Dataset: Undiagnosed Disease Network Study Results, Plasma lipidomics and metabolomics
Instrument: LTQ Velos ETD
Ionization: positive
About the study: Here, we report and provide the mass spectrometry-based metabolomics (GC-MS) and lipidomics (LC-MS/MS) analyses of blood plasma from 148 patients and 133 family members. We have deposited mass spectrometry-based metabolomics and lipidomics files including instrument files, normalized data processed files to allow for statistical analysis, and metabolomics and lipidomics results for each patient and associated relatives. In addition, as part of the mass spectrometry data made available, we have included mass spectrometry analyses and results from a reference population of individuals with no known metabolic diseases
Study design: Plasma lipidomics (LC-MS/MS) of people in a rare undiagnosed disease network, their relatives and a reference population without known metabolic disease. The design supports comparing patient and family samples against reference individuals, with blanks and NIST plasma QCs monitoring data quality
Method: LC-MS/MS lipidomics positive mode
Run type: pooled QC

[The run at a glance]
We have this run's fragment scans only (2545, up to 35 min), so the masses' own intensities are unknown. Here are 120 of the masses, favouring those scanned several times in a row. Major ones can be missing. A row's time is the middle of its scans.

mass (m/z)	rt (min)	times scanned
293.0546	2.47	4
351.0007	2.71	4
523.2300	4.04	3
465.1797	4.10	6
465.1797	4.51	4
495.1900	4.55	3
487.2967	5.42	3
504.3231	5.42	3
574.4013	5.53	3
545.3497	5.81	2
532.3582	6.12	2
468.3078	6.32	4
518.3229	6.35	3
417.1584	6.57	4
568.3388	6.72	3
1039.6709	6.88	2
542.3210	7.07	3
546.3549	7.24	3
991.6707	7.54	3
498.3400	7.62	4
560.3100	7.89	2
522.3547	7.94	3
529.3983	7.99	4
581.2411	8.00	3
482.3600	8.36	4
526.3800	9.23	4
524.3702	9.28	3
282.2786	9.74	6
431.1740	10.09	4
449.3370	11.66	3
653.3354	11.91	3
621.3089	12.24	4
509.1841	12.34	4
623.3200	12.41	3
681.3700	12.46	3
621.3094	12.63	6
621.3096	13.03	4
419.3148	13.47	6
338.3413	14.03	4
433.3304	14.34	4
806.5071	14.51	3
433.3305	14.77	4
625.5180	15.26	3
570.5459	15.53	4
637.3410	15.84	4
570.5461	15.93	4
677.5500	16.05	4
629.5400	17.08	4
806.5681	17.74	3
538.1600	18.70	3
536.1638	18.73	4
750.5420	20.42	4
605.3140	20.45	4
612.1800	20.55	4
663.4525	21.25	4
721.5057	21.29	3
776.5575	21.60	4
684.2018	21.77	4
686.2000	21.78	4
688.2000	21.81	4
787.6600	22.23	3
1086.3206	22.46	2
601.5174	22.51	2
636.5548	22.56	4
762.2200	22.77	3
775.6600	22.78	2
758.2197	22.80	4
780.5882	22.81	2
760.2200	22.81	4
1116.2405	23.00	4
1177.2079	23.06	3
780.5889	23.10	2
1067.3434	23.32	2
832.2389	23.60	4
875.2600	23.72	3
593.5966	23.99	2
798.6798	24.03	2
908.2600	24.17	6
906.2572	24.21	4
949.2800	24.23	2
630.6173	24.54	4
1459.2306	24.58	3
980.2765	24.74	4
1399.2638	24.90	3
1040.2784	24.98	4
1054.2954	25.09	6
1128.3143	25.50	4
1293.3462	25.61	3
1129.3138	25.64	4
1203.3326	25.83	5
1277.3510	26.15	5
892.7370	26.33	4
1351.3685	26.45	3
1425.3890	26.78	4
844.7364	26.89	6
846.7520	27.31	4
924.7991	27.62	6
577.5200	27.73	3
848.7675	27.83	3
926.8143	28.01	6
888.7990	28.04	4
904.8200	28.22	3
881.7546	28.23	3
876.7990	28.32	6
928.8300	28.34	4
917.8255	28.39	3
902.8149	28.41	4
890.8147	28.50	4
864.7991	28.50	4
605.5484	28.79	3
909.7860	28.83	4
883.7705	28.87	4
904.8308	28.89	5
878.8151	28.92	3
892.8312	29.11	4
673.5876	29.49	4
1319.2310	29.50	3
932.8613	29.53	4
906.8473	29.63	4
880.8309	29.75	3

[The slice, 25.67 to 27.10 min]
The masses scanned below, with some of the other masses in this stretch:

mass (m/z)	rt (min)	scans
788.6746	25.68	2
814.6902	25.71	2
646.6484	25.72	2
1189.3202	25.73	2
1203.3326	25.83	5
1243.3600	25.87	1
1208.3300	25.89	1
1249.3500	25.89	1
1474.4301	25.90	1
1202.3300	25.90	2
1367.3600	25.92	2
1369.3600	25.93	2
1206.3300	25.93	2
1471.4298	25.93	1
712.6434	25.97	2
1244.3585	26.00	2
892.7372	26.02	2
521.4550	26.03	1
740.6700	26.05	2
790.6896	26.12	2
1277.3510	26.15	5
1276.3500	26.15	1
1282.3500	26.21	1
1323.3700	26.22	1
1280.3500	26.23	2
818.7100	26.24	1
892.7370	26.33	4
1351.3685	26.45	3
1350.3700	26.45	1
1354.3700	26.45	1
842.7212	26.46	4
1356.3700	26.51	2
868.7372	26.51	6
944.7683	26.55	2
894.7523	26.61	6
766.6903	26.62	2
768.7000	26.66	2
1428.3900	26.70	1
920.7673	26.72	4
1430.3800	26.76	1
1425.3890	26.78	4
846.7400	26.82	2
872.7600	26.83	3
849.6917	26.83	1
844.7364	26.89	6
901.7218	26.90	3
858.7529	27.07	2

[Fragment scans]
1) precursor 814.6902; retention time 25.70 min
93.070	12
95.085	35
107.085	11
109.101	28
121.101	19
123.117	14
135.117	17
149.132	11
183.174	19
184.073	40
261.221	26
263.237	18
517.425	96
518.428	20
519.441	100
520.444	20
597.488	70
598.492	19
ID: Lipid: TG 48:5 (C51H88O6, [M+NH4]+). Sum composition; the individual chains are not resolved.
Peak assignments: 597.488 C39H65O4+; 519.441 C33H59O4+; 517.425 C33H57O4+; 263.237 C18H31O+; 261.221 C18H29O+; 183.174 C12H23O+; 149.132 C11H17+; 135.117 C10H15+; 123.117 C9H15+; 121.101 C9H13+; 109.101 C8H13+; 107.085 C8H11+; 95.085 C7H11+; 93.070 C7H9+

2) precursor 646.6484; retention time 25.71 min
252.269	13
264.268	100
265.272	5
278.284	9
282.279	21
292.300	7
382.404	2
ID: Cer 18:1;O2/25:0, C43H85NO3, [M+H-H2O]+; ceramide by its class-specific fragments.
Peak assignments: 292.300 C20H38N+; 282.279 C18H36NO+; 278.284 C19H36N+; 264.268 C18H34N+; 252.269 C17H34N+

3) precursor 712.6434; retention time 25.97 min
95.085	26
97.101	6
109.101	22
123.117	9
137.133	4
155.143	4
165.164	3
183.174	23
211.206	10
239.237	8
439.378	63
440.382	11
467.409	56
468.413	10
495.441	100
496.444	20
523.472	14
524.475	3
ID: [M+NH4]+ of TG 40:0, C43H82O6 (rule-based lipid annotation).
Peak assignments: 523.472 C33H63O4+; 495.441 C31H59O4+; 467.409 C29H55O4+; 439.378 C27H51O4+; 239.237 C16H31O+; 211.206 C14H27O+; 183.174 C12H23O+; 155.143 C10H19O+; 137.133 C10H17+; 123.117 C9H15+; 109.101 C8H13+; 97.101 C7H13+; 95.085 C7H11+

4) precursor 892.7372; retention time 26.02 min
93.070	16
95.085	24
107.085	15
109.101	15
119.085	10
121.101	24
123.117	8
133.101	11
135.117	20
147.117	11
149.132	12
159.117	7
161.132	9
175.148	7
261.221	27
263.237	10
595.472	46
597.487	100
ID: Level 3: TG 54:8 | C57H94O6 | [M+NH4]+.
Peak assignments: 597.487 C39H65O4+; 595.472 C39H63O4+; 263.237 C18H31O+; 261.221 C18H29O+; 175.148 C13H19+; 161.132 C12H17+; 159.117 C12H15+; 149.132 C11H17+; 147.117 C11H15+; 135.117 C10H15+; 133.101 C10H13+; 123.117 C9H15+; 121.101 C9H13+; 119.085 C9H11+; 109.101 C8H13+; 107.085 C8H11+; 95.085 C7H11+; 93.070 C7H9+

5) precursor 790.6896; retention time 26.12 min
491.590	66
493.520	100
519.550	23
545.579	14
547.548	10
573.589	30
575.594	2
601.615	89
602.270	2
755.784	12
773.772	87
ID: Best ion formula, uncertain: C49H92NO6+. A better scan would help confirm this.

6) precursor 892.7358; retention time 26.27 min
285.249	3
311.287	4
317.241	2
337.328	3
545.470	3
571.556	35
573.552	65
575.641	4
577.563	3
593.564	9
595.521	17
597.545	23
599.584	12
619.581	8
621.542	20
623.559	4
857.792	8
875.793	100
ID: Best ion formula, uncertain: C57H98NO6+. A better scan would help confirm this.

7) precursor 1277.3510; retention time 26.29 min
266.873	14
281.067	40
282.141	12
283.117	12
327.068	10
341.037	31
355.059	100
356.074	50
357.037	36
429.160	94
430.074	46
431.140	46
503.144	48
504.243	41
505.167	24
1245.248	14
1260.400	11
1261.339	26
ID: Likely siloxane background ion. A better scan would help confirm this. Estimated probability 0.93.

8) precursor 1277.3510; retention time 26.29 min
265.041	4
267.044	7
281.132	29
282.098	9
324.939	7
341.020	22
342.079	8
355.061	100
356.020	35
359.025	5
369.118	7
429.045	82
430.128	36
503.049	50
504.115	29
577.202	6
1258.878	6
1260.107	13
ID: Likely siloxane background ion. A better scan would help confirm this. Estimated probability 0.93.

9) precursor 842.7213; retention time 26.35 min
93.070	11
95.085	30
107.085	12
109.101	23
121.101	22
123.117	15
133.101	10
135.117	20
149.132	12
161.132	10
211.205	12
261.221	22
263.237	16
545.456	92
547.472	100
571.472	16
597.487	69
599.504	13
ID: triacylglycerol; TG 50:5; C53H92O6; [M+NH4]+.
Peak assignments: 599.504 C39H67O4+; 597.487 C39H65O4+; 571.472 C37H63O4+; 547.472 C35H63O4+; 545.456 C35H61O4+; 263.237 C18H31O+; 261.221 C18H29O+; 211.205 C14H27O+; 161.132 C12H17+; 149.132 C11H17+; 135.117 C10H15+; 133.101 C10H13+; 123.117 C9H15+; 121.101 C9H13+; 109.101 C8H13+; 107.085 C8H11+; 95.085 C7H11+; 93.070 C7H9+

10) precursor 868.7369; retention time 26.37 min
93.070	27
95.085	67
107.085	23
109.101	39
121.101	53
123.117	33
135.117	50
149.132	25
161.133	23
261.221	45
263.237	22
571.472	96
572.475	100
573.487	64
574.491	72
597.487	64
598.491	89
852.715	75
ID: [M+NH4]+ of TG 52:6, C55H94O6 (rule-based lipid annotation).
Peak assignments: 597.487 C39H65O4+; 573.487 C37H65O4+; 571.472 C37H63O4+; 263.237 C18H31O+; 261.221 C18H29O+; 161.133 C12H17+; 149.132 C11H17+; 135.117 C10H15+; 123.117 C9H15+; 121.101 C9H13+; 109.101 C8H13+; 107.085 C8H11+; 95.085 C7H11+; 93.070 C7H9+

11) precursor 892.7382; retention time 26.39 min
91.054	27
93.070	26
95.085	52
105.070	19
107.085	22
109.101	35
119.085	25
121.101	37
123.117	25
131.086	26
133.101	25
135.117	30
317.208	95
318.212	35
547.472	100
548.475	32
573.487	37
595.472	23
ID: Level 3: TG 54:8 | C57H94O6 | [M+NH4]+.
Peak assignments: 595.472 C39H63O4+; 573.487 C37H65O4+; 547.472 C35H63O4+; 135.117 C10H15+; 133.101 C10H13+; 131.086 C10H11+; 123.117 C9H15+; 121.101 C9H13+; 119.085 C9H11+; 109.101 C8H13+; 107.085 C8H11+; 105.070 C8H9+; 95.085 C7H11+; 93.070 C7H9+; 91.054 C7H7+

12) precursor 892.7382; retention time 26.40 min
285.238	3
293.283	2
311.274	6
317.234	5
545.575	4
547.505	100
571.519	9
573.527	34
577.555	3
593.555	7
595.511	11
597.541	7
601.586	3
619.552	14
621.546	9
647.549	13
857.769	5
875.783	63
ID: The ion is C57H98NO6+. A better scan would help confirm this.

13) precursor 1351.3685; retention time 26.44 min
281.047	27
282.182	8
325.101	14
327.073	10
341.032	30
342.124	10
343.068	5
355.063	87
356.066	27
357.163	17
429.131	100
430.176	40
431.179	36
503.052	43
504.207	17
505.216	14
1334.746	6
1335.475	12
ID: Likely siloxane background ion. A better scan would help confirm this. Estimated probability 0.93.

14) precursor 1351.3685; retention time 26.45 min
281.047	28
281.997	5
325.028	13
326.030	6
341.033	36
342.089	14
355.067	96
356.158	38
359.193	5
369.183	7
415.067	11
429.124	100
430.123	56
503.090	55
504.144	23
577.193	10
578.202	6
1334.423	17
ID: Likely siloxane background ion. A better scan would help confirm this. Estimated probability 0.93.

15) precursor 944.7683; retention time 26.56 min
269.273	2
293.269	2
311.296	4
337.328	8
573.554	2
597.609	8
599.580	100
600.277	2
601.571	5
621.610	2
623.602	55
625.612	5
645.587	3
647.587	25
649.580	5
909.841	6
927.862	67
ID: Best ion formula, uncertain: C61H102NO6+.

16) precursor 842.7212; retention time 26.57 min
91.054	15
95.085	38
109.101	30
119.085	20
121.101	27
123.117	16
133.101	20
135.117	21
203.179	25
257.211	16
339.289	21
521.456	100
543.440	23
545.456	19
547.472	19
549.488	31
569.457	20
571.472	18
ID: Likely formula C53H92O6 ([M+NH4]+, ion C53H96NO6+). Estimated probability 0.99. Class: Glycerolipids.
Peak assignments: 571.472 C37H63O4+; 569.457 C37H61O4+; 549.488 C35H65O4+; 547.472 C35H63O4+; 545.456 C35H61O4+; 543.440 C35H59O4+; 521.456 C33H61O4+; 339.289 C21H39O3+; 257.211 C15H29O3+; 203.179 C15H23+; 135.117 C10H15+; 133.101 C10H13+; 123.117 C9H15+; 121.101 C9H13+; 119.085 C9H11+; 109.101 C8H13+; 95.085 C7H11+; 91.054 C7H7+

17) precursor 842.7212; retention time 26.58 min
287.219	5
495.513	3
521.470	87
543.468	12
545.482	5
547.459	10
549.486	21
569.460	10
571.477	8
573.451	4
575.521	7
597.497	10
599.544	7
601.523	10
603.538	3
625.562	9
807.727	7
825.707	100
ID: The ion is C53H96NO6+. A better scan would help confirm this.

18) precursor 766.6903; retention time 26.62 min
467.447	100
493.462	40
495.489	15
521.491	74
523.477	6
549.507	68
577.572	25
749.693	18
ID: Best ion formula, uncertain: C47H92NO6+.
Peak assignments: 521.491 C34H65O3+; 493.462 C32H61O3+; 467.447 C30H59O3+

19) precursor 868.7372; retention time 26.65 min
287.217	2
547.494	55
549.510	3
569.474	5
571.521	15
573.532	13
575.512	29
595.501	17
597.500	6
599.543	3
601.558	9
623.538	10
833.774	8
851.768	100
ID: The ion is C55H98NO6+. A better scan would help confirm this.

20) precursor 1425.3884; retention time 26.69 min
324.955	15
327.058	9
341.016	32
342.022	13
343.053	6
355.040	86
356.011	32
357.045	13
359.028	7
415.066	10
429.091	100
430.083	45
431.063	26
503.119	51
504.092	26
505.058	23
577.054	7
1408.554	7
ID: Likely siloxane background ion. A better scan would help confirm this. Estimated probability 0.93.

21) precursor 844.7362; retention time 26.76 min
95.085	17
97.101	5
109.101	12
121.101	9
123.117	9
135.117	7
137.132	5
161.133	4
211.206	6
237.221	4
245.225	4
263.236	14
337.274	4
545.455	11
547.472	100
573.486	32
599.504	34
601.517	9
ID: triacylglycerol; TG 50:4; C53H94O6; [M+NH4]+.
Peak assignments: 601.517 C39H69O4+; 599.504 C39H67O4+; 573.486 C37H65O4+; 547.472 C35H63O4+; 545.455 C35H61O4+; 263.236 C18H31O+; 245.225 C18H29+; 237.221 C16H29O+; 211.206 C14H27O+; 161.133 C12H17+; 137.132 C10H17+; 135.117 C10H15+; 123.117 C9H15+; 121.101 C9H13+; 109.101 C8H13+; 97.101 C7H13+; 95.085 C7H11+

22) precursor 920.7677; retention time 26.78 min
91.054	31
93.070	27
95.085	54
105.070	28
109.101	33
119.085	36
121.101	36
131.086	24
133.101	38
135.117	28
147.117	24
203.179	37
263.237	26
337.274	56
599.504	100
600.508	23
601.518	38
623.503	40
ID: Lipid: TG 56:8 (C59H98O6, [M+NH4]+).
Peak assignments: 623.503 C41H67O4+; 601.518 C39H69O4+; 599.504 C39H67O4+; 337.274 C21H37O3+; 263.237 C18H31O+; 203.179 C15H23+; 147.117 C11H15+; 135.117 C10H15+; 133.101 C10H13+; 131.086 C10H11+; 121.101 C9H13+; 119.085 C9H11+; 109.101 C8H13+; 105.070 C8H9+; 95.085 C7H11+; 93.070 C7H9+; 91.054 C7H7+

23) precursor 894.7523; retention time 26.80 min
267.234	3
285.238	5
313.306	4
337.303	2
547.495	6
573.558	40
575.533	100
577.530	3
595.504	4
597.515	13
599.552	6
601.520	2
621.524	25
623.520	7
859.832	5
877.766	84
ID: Best ion formula, uncertain: C57H100NO6+. Some main peaks are unassigned, so the spectrum may be mixed.

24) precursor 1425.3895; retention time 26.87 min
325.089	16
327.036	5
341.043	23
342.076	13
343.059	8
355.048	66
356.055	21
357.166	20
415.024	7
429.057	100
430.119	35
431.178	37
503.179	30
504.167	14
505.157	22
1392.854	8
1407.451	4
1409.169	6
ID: Likely siloxane background ion. A better scan would help confirm this. Estimated probability 0.93.

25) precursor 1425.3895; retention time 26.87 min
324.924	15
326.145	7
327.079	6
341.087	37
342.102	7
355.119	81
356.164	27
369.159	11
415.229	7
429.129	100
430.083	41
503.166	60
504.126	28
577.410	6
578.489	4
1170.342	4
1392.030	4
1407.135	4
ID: Likely siloxane background ion. A better scan would help confirm this. Estimated probability 0.93.

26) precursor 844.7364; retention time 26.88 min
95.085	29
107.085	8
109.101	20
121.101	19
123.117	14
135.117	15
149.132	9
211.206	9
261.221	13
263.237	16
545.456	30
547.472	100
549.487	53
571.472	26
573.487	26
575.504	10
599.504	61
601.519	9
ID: Lipid: TG 50:4 (C53H94O6, [M+NH4]+).
Peak assignments: 601.519 C39H69O4+; 599.504 C39H67O4+; 575.504 C37H67O4+; 573.487 C37H65O4+; 571.472 C37H63O4+; 549.487 C35H65O4+; 547.472 C35H63O4+; 545.456 C35H61O4+; 263.237 C18H31O+; 261.221 C18H29O+; 211.206 C14H27O+; 149.132 C11H17+; 135.117 C10H15+; 123.117 C9H15+; 121.101 C9H13+; 109.101 C8H13+; 107.085 C8H11+; 95.085 C7H11+

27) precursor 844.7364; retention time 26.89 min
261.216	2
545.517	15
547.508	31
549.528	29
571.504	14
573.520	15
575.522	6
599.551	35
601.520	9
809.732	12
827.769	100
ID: Best ion formula, uncertain: C53H98NO6+.

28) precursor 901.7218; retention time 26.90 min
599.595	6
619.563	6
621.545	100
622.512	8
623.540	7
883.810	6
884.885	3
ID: Best ion formula, uncertain: C57H98NaO6+.
Peak assignments: 623.540 C42H71O3+; 599.595 C38H79O4+

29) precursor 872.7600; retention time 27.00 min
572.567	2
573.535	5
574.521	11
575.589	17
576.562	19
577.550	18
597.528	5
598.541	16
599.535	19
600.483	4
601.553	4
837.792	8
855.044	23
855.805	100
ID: The ion is C55H100NO6+. What was isolated is the M+2 isotope of that ion.

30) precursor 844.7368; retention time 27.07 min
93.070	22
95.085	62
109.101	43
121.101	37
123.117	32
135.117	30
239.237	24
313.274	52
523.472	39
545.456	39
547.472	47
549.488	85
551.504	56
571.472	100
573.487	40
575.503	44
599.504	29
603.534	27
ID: [M+NH4]+ of TG 50:4, C53H94O6 (rule-based lipid annotation). Sum composition; the individual chains are not resolved.
Peak assignments: 603.534 C39H71O4+; 599.504 C39H67O4+; 575.503 C37H67O4+; 573.487 C37H65O4+; 571.472 C37H63O4+; 551.504 C35H67O4+; 549.488 C35H65O4+; 547.472 C35H63O4+; 545.456 C35H61O4+; 523.472 C33H63O4+; 313.274 C19H37O3+; 239.237 C16H31O+; 135.117 C10H15+; 123.117 C9H15+; 121.101 C9H13+; 109.101 C8H13+; 95.085 C7H11+; 93.070 C7H9+

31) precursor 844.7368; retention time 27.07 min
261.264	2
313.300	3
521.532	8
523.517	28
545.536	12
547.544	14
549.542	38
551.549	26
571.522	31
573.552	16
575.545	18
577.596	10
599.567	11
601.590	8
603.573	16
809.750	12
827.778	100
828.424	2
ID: Best ion formula, uncertain: C53H98NO6+.

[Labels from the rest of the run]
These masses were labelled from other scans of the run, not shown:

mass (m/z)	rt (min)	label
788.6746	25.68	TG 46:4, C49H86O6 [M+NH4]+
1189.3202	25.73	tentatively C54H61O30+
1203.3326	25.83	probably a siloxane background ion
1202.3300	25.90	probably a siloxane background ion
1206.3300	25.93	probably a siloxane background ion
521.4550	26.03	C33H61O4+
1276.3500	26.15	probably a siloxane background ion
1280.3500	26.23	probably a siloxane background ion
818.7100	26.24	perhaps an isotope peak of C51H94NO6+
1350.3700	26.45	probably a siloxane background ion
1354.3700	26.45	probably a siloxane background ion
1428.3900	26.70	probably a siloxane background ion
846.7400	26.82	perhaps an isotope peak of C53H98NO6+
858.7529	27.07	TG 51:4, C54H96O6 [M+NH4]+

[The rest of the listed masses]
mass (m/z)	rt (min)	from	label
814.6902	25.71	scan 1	TG 48:5, C51H88O6 [M+NH4]+
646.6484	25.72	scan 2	Cer 18:1;O2/25:0, C43H85NO3 [M+H-H2O]+
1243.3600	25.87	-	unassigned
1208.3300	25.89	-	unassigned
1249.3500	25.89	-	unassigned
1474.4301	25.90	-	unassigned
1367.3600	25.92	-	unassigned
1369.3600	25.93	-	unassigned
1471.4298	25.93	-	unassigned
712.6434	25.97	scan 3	TG 40:0, C43H82O6 [M+NH4]+
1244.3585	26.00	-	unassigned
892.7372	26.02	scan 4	TG 54:8, C57H94O6 [M+NH4]+
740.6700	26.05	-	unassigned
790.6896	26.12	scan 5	tentatively C49H92NO6+
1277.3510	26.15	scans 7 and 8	probably a siloxane background ion
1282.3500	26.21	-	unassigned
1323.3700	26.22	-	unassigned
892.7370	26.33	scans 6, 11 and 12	TG 54:8, C57H94O6 [M+NH4]+
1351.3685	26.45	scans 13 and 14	probably a siloxane background ion
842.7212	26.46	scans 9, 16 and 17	TG 50:5, C53H92O6 [M+NH4]+
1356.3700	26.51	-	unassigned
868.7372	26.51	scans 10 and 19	TG 52:6, C55H94O6 [M+NH4]+
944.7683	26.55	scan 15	tentatively C61H102NO6+
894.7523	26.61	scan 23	tentatively C57H100NO6+ (the spectrum may be mixed)
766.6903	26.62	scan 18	tentatively C47H92NO6+
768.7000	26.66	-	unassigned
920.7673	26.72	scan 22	TG 56:8, C59H98O6 [M+NH4]+
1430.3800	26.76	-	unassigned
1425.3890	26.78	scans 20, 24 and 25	probably a siloxane background ion
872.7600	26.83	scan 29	perhaps an isotope peak of C55H100NO6+
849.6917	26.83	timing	probably [M+Na]+ of the molecule that gives 844.7364 (TG 50:4)
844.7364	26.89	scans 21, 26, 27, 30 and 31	TG 50:4, C53H94O6 [M+NH4]+
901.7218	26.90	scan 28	tentatively C57H98NaO6+

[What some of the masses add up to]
- At 26.89 min, 2 masses probably come from one molecule, TG 50:4 (C53H94O6): 844.7364 [M+NH4]+ and 849.6917 [M+Na]+.